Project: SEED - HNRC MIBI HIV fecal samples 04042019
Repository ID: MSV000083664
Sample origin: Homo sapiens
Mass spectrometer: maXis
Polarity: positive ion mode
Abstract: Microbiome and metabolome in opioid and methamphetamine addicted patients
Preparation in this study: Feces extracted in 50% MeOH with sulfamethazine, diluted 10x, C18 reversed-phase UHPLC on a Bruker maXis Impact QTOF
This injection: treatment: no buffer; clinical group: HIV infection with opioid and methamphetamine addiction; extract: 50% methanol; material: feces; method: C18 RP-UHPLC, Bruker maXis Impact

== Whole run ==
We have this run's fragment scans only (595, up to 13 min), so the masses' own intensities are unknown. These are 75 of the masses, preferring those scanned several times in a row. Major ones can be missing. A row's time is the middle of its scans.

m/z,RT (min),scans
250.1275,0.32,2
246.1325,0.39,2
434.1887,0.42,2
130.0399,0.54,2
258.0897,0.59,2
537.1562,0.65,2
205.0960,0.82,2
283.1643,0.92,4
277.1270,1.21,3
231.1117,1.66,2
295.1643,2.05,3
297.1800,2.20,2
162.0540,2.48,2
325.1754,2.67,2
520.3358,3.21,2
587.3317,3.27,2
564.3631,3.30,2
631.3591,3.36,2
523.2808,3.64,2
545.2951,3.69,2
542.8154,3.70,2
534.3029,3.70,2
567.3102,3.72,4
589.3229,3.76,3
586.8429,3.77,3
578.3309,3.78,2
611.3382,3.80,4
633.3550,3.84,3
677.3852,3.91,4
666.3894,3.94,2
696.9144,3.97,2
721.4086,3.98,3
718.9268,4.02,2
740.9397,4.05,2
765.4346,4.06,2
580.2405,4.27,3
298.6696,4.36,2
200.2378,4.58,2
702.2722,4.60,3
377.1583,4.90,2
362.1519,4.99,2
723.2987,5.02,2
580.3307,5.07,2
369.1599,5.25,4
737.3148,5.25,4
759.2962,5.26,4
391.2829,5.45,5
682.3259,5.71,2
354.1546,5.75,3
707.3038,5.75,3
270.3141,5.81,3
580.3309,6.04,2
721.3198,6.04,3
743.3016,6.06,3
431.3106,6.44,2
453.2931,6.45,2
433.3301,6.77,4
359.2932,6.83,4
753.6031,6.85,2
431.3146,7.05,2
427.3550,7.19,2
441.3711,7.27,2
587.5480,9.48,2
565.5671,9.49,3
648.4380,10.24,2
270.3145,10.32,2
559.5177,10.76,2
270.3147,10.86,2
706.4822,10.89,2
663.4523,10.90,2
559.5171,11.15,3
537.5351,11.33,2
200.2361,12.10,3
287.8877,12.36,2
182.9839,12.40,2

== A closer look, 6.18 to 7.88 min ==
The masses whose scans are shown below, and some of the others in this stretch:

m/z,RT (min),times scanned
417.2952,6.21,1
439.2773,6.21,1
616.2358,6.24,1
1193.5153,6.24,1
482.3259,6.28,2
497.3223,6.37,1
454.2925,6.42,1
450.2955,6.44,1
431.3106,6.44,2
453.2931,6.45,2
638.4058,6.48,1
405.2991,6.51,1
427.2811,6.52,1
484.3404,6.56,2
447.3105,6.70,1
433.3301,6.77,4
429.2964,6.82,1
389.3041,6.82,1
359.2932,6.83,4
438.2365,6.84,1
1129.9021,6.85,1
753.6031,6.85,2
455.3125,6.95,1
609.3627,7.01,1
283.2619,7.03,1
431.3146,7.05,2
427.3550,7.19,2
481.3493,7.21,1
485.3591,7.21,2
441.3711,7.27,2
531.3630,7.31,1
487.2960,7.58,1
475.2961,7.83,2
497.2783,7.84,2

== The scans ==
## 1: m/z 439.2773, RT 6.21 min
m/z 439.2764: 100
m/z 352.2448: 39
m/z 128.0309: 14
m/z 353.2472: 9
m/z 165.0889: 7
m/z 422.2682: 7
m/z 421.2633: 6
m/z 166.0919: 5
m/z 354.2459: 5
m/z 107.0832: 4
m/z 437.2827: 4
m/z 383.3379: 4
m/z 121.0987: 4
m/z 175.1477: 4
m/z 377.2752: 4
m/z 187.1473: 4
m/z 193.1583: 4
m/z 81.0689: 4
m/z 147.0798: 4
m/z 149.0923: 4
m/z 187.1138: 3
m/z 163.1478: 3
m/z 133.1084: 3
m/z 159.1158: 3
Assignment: Ion formula probably C21H40N2NaO6+. A better scan would help confirm this.
Peaks:
- 81.0689 C6H9+
- 128.0309 C3H7NNaO3+
- 147.0798 C10H11O+
- 149.0923 C8H14NaO+
- 159.1158 C12H15+
- 163.1478 C12H19+
- 165.0889 C10H13O2+
- 175.1477 C13H19+
- 187.1473 C14H19+
- 193.1583 C13H21O+
- 377.2752 C20H38N2NaO3+ (CH2O3 lost)
- 421.2633 C21H38N2NaO5+ (H2O lost)
- 439.2764 precursor

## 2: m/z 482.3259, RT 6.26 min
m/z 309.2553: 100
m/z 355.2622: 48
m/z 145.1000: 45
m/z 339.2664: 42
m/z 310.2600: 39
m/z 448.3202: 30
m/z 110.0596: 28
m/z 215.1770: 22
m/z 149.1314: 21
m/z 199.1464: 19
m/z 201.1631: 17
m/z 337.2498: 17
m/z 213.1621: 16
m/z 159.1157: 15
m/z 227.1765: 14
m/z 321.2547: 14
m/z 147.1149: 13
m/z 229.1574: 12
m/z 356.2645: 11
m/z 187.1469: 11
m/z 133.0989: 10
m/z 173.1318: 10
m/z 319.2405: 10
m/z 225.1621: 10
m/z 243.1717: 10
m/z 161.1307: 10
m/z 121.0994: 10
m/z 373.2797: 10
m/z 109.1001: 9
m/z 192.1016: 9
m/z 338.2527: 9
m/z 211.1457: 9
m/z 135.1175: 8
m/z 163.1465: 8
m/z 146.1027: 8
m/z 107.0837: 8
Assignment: Likely formula C30H43NO4 ([M+H]+, ion C30H44NO4+). Likely class: Steroids and steroid derivatives.
Peaks:
- 107.0837 C8H11+
- 109.1001 C8H13+
- 110.0596 C6H8NO+
- 121.0994 C9H13+
- 145.1000 C11H13+
- 147.1149 C11H15+
- 149.1314 C11H17+
- 159.1157 C12H15+
- 161.1307 C12H17+
- 163.1465 C12H19+
- 173.1318 C13H17+
- 187.1469 C14H19+
- 192.1016 C11H14NO2+
- 199.1464 C15H19+
- 201.1631 C15H21+
- 211.1457 C16H19+
- 213.1621 C16H21+
- 215.1770 C16H23+
- 225.1621 C17H21+
- 227.1765 C17H23+
- 229.1574 C16H21O+
- 243.1717 C17H23O+
- 309.2553 C23H33+
- 319.2405 C24H31+
- 321.2547 C24H33+
- 337.2498 C24H33O+
- 339.2664 C24H35O+
- 355.2622 C24H35O2+
Candidates for C30H43NO4 [M+H]+, with the chance of each:
- CC(CCC(=O)Nc1ccccc1O)C1CCC2C3CCC4CC(O)CCC4(C)C3CC(=O)C12C (in silico) 7%
- CC(CCC(=O)Nc1ccc(O)cc1)C1CCC2C3CCC4CC(O)CCC4(C)C3CC(=O)C12C (in silico) 6%
- other 87%

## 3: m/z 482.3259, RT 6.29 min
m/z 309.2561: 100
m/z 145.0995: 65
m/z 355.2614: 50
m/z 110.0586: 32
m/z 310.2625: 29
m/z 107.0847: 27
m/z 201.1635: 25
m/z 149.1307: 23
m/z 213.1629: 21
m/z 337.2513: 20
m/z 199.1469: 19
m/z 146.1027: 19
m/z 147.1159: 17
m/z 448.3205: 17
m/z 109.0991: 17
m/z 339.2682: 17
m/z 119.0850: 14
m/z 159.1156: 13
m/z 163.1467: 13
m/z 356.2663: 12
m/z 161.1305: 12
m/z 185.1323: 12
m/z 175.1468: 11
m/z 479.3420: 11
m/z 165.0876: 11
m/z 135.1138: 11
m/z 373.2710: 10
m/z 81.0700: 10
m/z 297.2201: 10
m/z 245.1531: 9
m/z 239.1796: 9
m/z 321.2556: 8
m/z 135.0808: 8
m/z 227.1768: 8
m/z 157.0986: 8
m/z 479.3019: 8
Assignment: Likely formula C30H43NO4 ([M+H]+, ion C30H44NO4+). Likely class: Steroids and steroid derivatives.
Peaks:
- 81.0700 C6H9+
- 107.0847 C8H11+
- 110.0586 C6H8NO+
- 119.0850 C9H11+
- 145.0995 C11H13+
- 147.1159 C11H15+
- 149.1307 C11H17+
- 159.1156 C12H15+
- 161.1305 C12H17+
- 163.1467 C12H19+
- 175.1468 C13H19+
- 199.1469 C15H19+
- 213.1629 C16H21+
- 227.1768 C17H23+
- 245.1531 C16H21O2+
- 297.2201 C21H29O+
- 309.2561 C23H33+
- 310.2625 C23H34+•
- 321.2556 C24H33+
- 337.2513 C24H33O+
- 355.2614 C24H35O2+
- 373.2710 C24H37O3+
Candidates for C30H43NO4 [M+H]+, with the chance of each:
- CC(CCC(=O)Nc1ccccc1O)C1CCC2C3CCC4CC(O)CCC4(C)C3CC(=O)C12C (in silico) 7%
- CC(CCC(=O)Nc1ccc(O)cc1)C1CCC2C3CCC4CC(O)CCC4(C)C3CC(=O)C12C (in silico) 6%
- other 87%

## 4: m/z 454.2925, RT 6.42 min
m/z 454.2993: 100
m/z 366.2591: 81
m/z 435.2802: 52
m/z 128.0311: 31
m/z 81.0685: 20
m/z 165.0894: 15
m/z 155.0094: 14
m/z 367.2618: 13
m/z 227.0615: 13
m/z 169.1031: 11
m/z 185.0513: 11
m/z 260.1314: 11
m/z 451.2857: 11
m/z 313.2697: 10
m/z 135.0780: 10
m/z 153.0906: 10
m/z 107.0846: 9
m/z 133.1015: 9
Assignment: Ion formula probably C21H45NO7P+. A better scan would help confirm this.

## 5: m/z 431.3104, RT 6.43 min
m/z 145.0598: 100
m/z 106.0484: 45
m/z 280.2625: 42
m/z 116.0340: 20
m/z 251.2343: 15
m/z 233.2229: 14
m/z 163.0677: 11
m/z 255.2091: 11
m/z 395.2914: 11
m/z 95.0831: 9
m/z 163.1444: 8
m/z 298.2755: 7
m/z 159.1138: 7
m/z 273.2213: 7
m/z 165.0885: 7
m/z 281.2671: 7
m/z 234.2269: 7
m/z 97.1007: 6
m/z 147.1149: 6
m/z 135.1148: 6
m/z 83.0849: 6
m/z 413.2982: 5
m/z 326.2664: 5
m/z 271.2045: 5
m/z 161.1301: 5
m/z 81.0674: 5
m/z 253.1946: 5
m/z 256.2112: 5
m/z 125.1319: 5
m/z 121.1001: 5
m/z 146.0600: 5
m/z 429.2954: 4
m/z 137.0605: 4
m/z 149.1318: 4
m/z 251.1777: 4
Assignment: [M+H]+ of C22H42N2O6; a weak lead is N-3-hydroxy-13-methyl-hexadecanoyl glycyl-serine, CC(C)CCCCCCCCCCCC(O)CC(=O)NCC(=O)NC(CO)C(=O)O or something close to it. Likely class: Carboxylic acids and derivatives.
Peaks:
- 83.0849 C6H11+
- 97.1007 C7H13+
- 106.0484 C3H8NO3+
- 116.0340 C4H6NO3+
- 121.1001 C9H13+
- 125.1319 C9H17+
- 135.1148 C10H15+
- 145.0598 C5H9N2O3+
- 147.1149 C11H15+
- 149.1318 C11H17+
- 161.1301 C12H17+
- 233.2229 C17H29+
- 251.2343 C17H31O+
- 255.2091 C19H27+
- 271.2045 C19H27O+
- 280.2625 C18H34NO+
- 326.2664 C19H36NO3+
- 413.2982 C22H41N2O5+ (H2O lost)

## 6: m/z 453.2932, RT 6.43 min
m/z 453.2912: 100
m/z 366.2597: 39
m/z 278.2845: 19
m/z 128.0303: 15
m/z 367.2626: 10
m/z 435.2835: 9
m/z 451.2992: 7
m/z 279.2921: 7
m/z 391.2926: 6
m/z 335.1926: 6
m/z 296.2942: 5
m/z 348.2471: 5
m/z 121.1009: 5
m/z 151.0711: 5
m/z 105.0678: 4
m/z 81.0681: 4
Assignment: Elutes with scan 5, and the two masses fit one molecule, C22H42N2O6, as [M+H]+ there and [M+Na]+ here. That would make the ion C22H42N2NaO6+.
Peaks:
- 121.1009 C9H13+
- 128.0303 C3H7NNaO3+
- 151.0711 C7H12NaO2+
- 296.2942 C19H38NO+
- 335.1926 C16H28N2NaO4+
- 348.2471 C19H35NNaO3+
- 453.2912 precursor

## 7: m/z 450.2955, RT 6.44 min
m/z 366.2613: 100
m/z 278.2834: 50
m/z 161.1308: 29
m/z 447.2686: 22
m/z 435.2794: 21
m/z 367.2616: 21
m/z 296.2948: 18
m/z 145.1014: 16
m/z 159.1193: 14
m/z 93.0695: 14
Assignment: Ion formula probably C22H45NO6P+. A better scan would help confirm this.

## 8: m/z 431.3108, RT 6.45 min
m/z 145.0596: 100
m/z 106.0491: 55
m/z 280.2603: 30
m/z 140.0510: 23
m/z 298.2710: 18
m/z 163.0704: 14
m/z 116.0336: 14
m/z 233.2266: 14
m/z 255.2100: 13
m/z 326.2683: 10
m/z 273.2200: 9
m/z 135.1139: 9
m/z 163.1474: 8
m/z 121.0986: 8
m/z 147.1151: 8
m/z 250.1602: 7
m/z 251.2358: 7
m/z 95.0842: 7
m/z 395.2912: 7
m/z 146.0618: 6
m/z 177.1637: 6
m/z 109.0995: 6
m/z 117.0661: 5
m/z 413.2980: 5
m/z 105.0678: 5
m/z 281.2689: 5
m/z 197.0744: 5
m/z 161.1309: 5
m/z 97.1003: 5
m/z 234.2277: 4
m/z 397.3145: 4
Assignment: [M+H]+ of C22H42N2O6; a weak lead is N-3-hydroxy-13-methyl-hexadecanoyl glycyl-serine, CC(C)CCCCCCCCCCCC(O)CC(=O)NCC(=O)NC(CO)C(=O)O or something close to it.
Peaks:
- 95.0842 C7H11+
- 97.1003 C7H13+
- 106.0491 C3H8NO3+
- 109.0995 C8H13+
- 116.0336 C4H6NO3+
- 145.0596 C5H9N2O3+
- 147.1151 C11H15+
- 161.1309 C12H17+
- 163.0704 C5H11N2O4+
- 163.1474 C12H19+
- 197.0744 C5H13N2O6+
- 251.2358 C17H31O+
- 255.2100 C19H27+
- 273.2200 C19H29O+
- 280.2603 C18H34NO+
- 298.2710 C18H36NO2+
- 326.2683 C19H36NO3+
- 413.2980 C22H41N2O5+ (H2O lost)

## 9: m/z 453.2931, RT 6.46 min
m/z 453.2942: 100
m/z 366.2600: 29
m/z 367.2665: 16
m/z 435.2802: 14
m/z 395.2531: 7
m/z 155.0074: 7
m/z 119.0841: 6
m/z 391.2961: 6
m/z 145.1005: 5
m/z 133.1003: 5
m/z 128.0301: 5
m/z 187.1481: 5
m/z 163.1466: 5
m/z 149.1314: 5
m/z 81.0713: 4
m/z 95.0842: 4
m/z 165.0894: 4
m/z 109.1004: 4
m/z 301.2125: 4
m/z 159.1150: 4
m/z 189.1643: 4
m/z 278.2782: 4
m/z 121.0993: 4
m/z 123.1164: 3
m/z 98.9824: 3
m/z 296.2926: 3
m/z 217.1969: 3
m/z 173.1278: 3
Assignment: Appears at about the same time as scan 5, and together they fit one molecule, C22H42N2O6, as [M+H]+ there and [M+Na]+ here. From this scan alone: Precursor loses H2O to 435.2802. Candidate ion formulas, none certain: C24H41N2O6+, score 0.59. If right, neutral C24H40N2O6, [M+H]+. If C24H41N2O6+: assigned product ions: 435.2802 C24H39N2O5+, 395.2531 C21H35N2O5+, 366.2600 C21H36NO4+, 301.2125 C20H29O2+, 296.2926 C19H38NO+, 173.1278 C8H17N2O2+, 165.0894 C10H13O2+, 163.1466 C12H19+, 159.1150 C12H15+, 155.0074 C5H3N2O4+, 149.1314 C11H17+, 145.1005 C11H13+, 133.1003 C10H13+, 123.1164 C9H15+, 121.0993 C9H13+, 119.0841 C9H11+, 109.1004 C8H13+, 95.0842 C7H11+.

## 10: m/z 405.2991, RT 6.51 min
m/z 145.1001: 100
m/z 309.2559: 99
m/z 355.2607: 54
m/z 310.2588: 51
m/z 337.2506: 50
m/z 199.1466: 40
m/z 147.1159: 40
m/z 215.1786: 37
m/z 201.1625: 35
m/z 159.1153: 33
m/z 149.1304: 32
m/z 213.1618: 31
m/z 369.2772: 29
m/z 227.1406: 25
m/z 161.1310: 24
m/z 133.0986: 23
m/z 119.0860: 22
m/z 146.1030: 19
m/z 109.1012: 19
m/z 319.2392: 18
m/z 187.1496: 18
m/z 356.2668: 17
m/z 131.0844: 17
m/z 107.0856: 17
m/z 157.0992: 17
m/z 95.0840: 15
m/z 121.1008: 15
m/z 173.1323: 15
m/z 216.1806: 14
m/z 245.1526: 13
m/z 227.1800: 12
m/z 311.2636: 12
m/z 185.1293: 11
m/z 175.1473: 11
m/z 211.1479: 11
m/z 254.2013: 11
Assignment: Formula C25H40O4, ion [M+H]+. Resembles methyl (3alpha)-3-hydroxy-12-oxocholan-24-oate (COC(=O)CCC(C)C1CCC2C3CCC4CC(O)CCC4(C)C3CC(=O)C12C) but not peak for peak; possibly an isomer.
Peaks:
- 95.0840 C7H11+
- 107.0856 C8H11+
- 109.1012 C8H13+
- 121.1008 C9H13+
- 131.0844 C10H11+
- 145.1001 C11H13+
- 147.1159 C11H15+
- 149.1304 C11H17+
- 157.0992 C12H13+
- 159.1153 C12H15+
- 161.1310 C12H17+
- 175.1473 C13H19+
- 199.1466 C15H19+
- 201.1625 C15H21+
- 213.1618 C16H21+
- 215.1786 C16H23+
- 245.1526 C16H21O2+
- 309.2559 C23H33+
- 319.2392 C24H31+
- 337.2506 C24H33O+
- 355.2607 C24H35O2+
- 369.2772 C25H37O2+ (2 H2O lost)

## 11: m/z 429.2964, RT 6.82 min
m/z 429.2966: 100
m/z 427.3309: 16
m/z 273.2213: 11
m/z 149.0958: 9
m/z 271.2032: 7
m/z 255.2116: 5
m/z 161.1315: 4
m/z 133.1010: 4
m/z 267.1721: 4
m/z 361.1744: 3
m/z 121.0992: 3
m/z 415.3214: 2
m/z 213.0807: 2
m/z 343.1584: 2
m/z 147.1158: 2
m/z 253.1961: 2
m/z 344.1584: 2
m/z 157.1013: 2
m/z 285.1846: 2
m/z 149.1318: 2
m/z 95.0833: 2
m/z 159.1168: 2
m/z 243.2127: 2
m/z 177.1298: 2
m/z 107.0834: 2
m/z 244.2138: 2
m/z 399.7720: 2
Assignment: Ion formula probably C27H41O4+. This spectrum alone may not be enough to confirm it.

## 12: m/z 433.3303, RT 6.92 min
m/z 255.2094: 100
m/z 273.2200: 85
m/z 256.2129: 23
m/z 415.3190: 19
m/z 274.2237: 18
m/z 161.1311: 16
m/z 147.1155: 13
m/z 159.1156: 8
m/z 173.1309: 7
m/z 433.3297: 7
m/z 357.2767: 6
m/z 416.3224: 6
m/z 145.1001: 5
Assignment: [M+H]+ of C27H44O4; a weak lead is Barbourgenin, CC1C2C(CC3C4CCC5CC(O)CCC5(C)C4CCC32C)OC12CCC(CO)CO2 or something close to it.
Peaks:
- 145.1001 C11H13+
- 147.1155 C11H15+
- 159.1156 C12H15+
- 161.1311 C12H17+
- 173.1309 C13H17+
- 255.2094 C19H27+
- 273.2200 C19H29O+
- 357.2767 C24H37O2+ (C3H8O2 lost)
- 415.3190 C27H43O3+ (H2O lost)
- 433.3297 precursor

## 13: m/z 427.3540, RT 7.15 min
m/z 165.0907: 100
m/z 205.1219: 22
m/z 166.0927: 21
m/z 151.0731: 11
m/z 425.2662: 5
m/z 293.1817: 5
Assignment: Likely formula C29H46O2 ([M+H]+, ion C29H47O2+). Likely class: Prenol lipids.
Peaks:
- 151.0731 C9H11O2+
- 165.0907 C10H13O2+
- 205.1219 C13H17O2+
Candidates for C29H46O2 [M+H]+, with the chance of each:
- CC(C)=CCCC(C)=CCCC(C)CCCC1(C)CCc2c(C)c(O)c(C)c(C)c2O1 44%
- CC(C)=CCCC(C)=CCCC(C)=CCCC(C)CCc1c(C)c(O)c(C)c(C)c1O 8%
- other 48%

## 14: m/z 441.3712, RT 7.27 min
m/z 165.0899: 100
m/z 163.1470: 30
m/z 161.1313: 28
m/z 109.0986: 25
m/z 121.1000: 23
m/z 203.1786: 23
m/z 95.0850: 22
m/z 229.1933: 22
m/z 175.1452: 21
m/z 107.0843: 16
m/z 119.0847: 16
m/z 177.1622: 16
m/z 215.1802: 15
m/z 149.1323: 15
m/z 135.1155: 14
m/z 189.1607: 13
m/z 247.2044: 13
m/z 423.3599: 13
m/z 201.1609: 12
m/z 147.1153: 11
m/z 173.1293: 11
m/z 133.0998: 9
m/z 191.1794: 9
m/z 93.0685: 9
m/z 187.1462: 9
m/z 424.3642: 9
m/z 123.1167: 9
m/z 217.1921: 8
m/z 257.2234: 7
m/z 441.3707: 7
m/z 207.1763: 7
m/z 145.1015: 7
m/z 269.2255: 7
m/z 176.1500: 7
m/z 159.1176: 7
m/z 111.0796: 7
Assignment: Tentatively Soyaspongenol C, CC1(C)C=CC2(C)CCC3(C)C(=CCC4C5(C)CCC(O)C(C)(CO)C5CCC43C)C2C1 (C30H48O2, [M+H]+). Likely class: Prenol lipids.
Peaks:
- 93.0685 C7H9+
- 95.0850 C7H11+
- 107.0843 C8H11+
- 111.0796 C7H11O+
- 119.0847 C9H11+
- 121.1000 C9H13+
- 123.1167 C9H15+
- 133.0998 C10H13+
- 135.1155 C10H15+
- 147.1153 C11H15+
- 149.1323 C11H17+
- 161.1313 C12H17+
- 163.1470 C12H19+
- 165.0899 C10H13O2+
- 177.1622 C13H21+
- 187.1462 C14H19+
- 201.1609 C15H21+
- 203.1786 C15H23+
- 217.1921 C16H25+
- 229.1933 C17H25+
- 247.2044 C17H27O+
- 257.2234 C19H29+
- 269.2255 C20H29+
- 423.3599 C30H47O+ (H2O lost)
- 441.3707 precursor
Candidates for C30H48O2 [M+H]+, with the chance of each:
- Soyaspongenol C, CC1(C)C=CC2(C)CCC3(C)C(=CCC4C5(C)CCC(O)C(C)(CO)C5CCC43C)C2C1 59%
- allobetulone, CC1(C)CCC23CCC4(C)C(CCC5C6(C)CCC(=O)C(C)(C)C6CCC54C)C2C1OC3 8%
- Karounidiol, CC1(CO)CCC2(C)CCC3(C)C4=CCC5C(C)(CCC(O)C5(C)C)C4=CCC3(C)C2C1 6%
- Mupinensisone, CC1(CO)CCC2(C)CCC3(C)C(=CCC4C5(C)CCC(=O)C(C)(C)C5CCC43C)C2C1 4%
- other 23%

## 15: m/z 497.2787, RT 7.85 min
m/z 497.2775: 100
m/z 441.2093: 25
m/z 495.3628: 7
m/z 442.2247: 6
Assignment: Composition C28H43NaO4P+; not identified further. Another ion of the same compound would help confirm this.

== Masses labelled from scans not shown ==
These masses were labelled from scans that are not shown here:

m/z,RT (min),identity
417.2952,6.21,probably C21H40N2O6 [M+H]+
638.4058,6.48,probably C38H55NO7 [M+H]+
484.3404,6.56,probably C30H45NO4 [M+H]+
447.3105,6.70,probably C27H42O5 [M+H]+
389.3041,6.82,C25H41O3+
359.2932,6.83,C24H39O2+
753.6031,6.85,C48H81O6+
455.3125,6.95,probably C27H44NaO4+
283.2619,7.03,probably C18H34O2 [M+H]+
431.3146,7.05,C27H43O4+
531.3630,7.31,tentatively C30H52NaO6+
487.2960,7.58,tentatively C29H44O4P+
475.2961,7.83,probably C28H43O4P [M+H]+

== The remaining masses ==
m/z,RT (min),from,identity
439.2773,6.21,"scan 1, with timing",probably [M+Na]+ of the molecule that gives 417.2952 (C21H40N2O6)
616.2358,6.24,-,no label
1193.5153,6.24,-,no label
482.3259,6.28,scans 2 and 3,probably C30H43NO4 [M+H]+
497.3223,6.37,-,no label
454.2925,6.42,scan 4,tentatively C21H45NO7P+
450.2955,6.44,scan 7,tentatively C22H45NO6P+
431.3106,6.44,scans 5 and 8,"tentatively N-3-hydroxy-13-methyl-hexadecanoyl glycyl-serine or an isomer, C22H42N2O6 [M+H]+"
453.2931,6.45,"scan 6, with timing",probably [M+Na]+ of the molecule that gives 431.3106 (C22H42N2O6)
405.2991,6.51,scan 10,"tentatively methyl (3alpha)-3-hydroxy-12-oxocholan-24-oate or an isomer, C25H40O4 [M+H]+"
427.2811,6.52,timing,probably [M+Na]+ of the molecule that gives 405.2991 (C25H40O4)
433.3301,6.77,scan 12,"tentatively Barbourgenin or an isomer, C27H44O4 [M+H]+"
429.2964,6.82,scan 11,tentatively C27H41O4+
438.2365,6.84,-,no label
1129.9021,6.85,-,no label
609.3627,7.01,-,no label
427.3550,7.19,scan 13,probably C29H46O2 [M+H]+
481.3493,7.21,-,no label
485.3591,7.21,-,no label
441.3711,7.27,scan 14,"tentatively Soyaspongenol C, C30H48O2 [M+H]+"
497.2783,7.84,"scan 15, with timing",probably [M+Na]+ of the molecule that gives 475.2961 (C28H43O4P)

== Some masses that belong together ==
- At 6.21 min, 2 masses probably come from one molecule, C21H40N2O6: 417.2952 [M+H]+ and 439.2773 [M+Na]+.
- At 6.44 min, 2 masses probably come from one molecule, tentatively N-3-hydroxy-13-methyl-hexadecanoyl glycyl-serine or an isomer (C22H42N2O6): 431.3106 [M+H]+ and 453.2931 [M+Na]+.
- At 6.51 min, 2 masses probably come from one molecule, tentatively methyl (3alpha)-3-hydroxy-12-oxocholan-24-oate or an isomer (C25H40O4): 405.2991 [M+H]+ and 427.2811 [M+Na]+.
- At 7.83 min, 2 masses probably come from one molecule, C28H43O4P: 475.2961 [M+H]+ and 497.2783 [M+Na]+.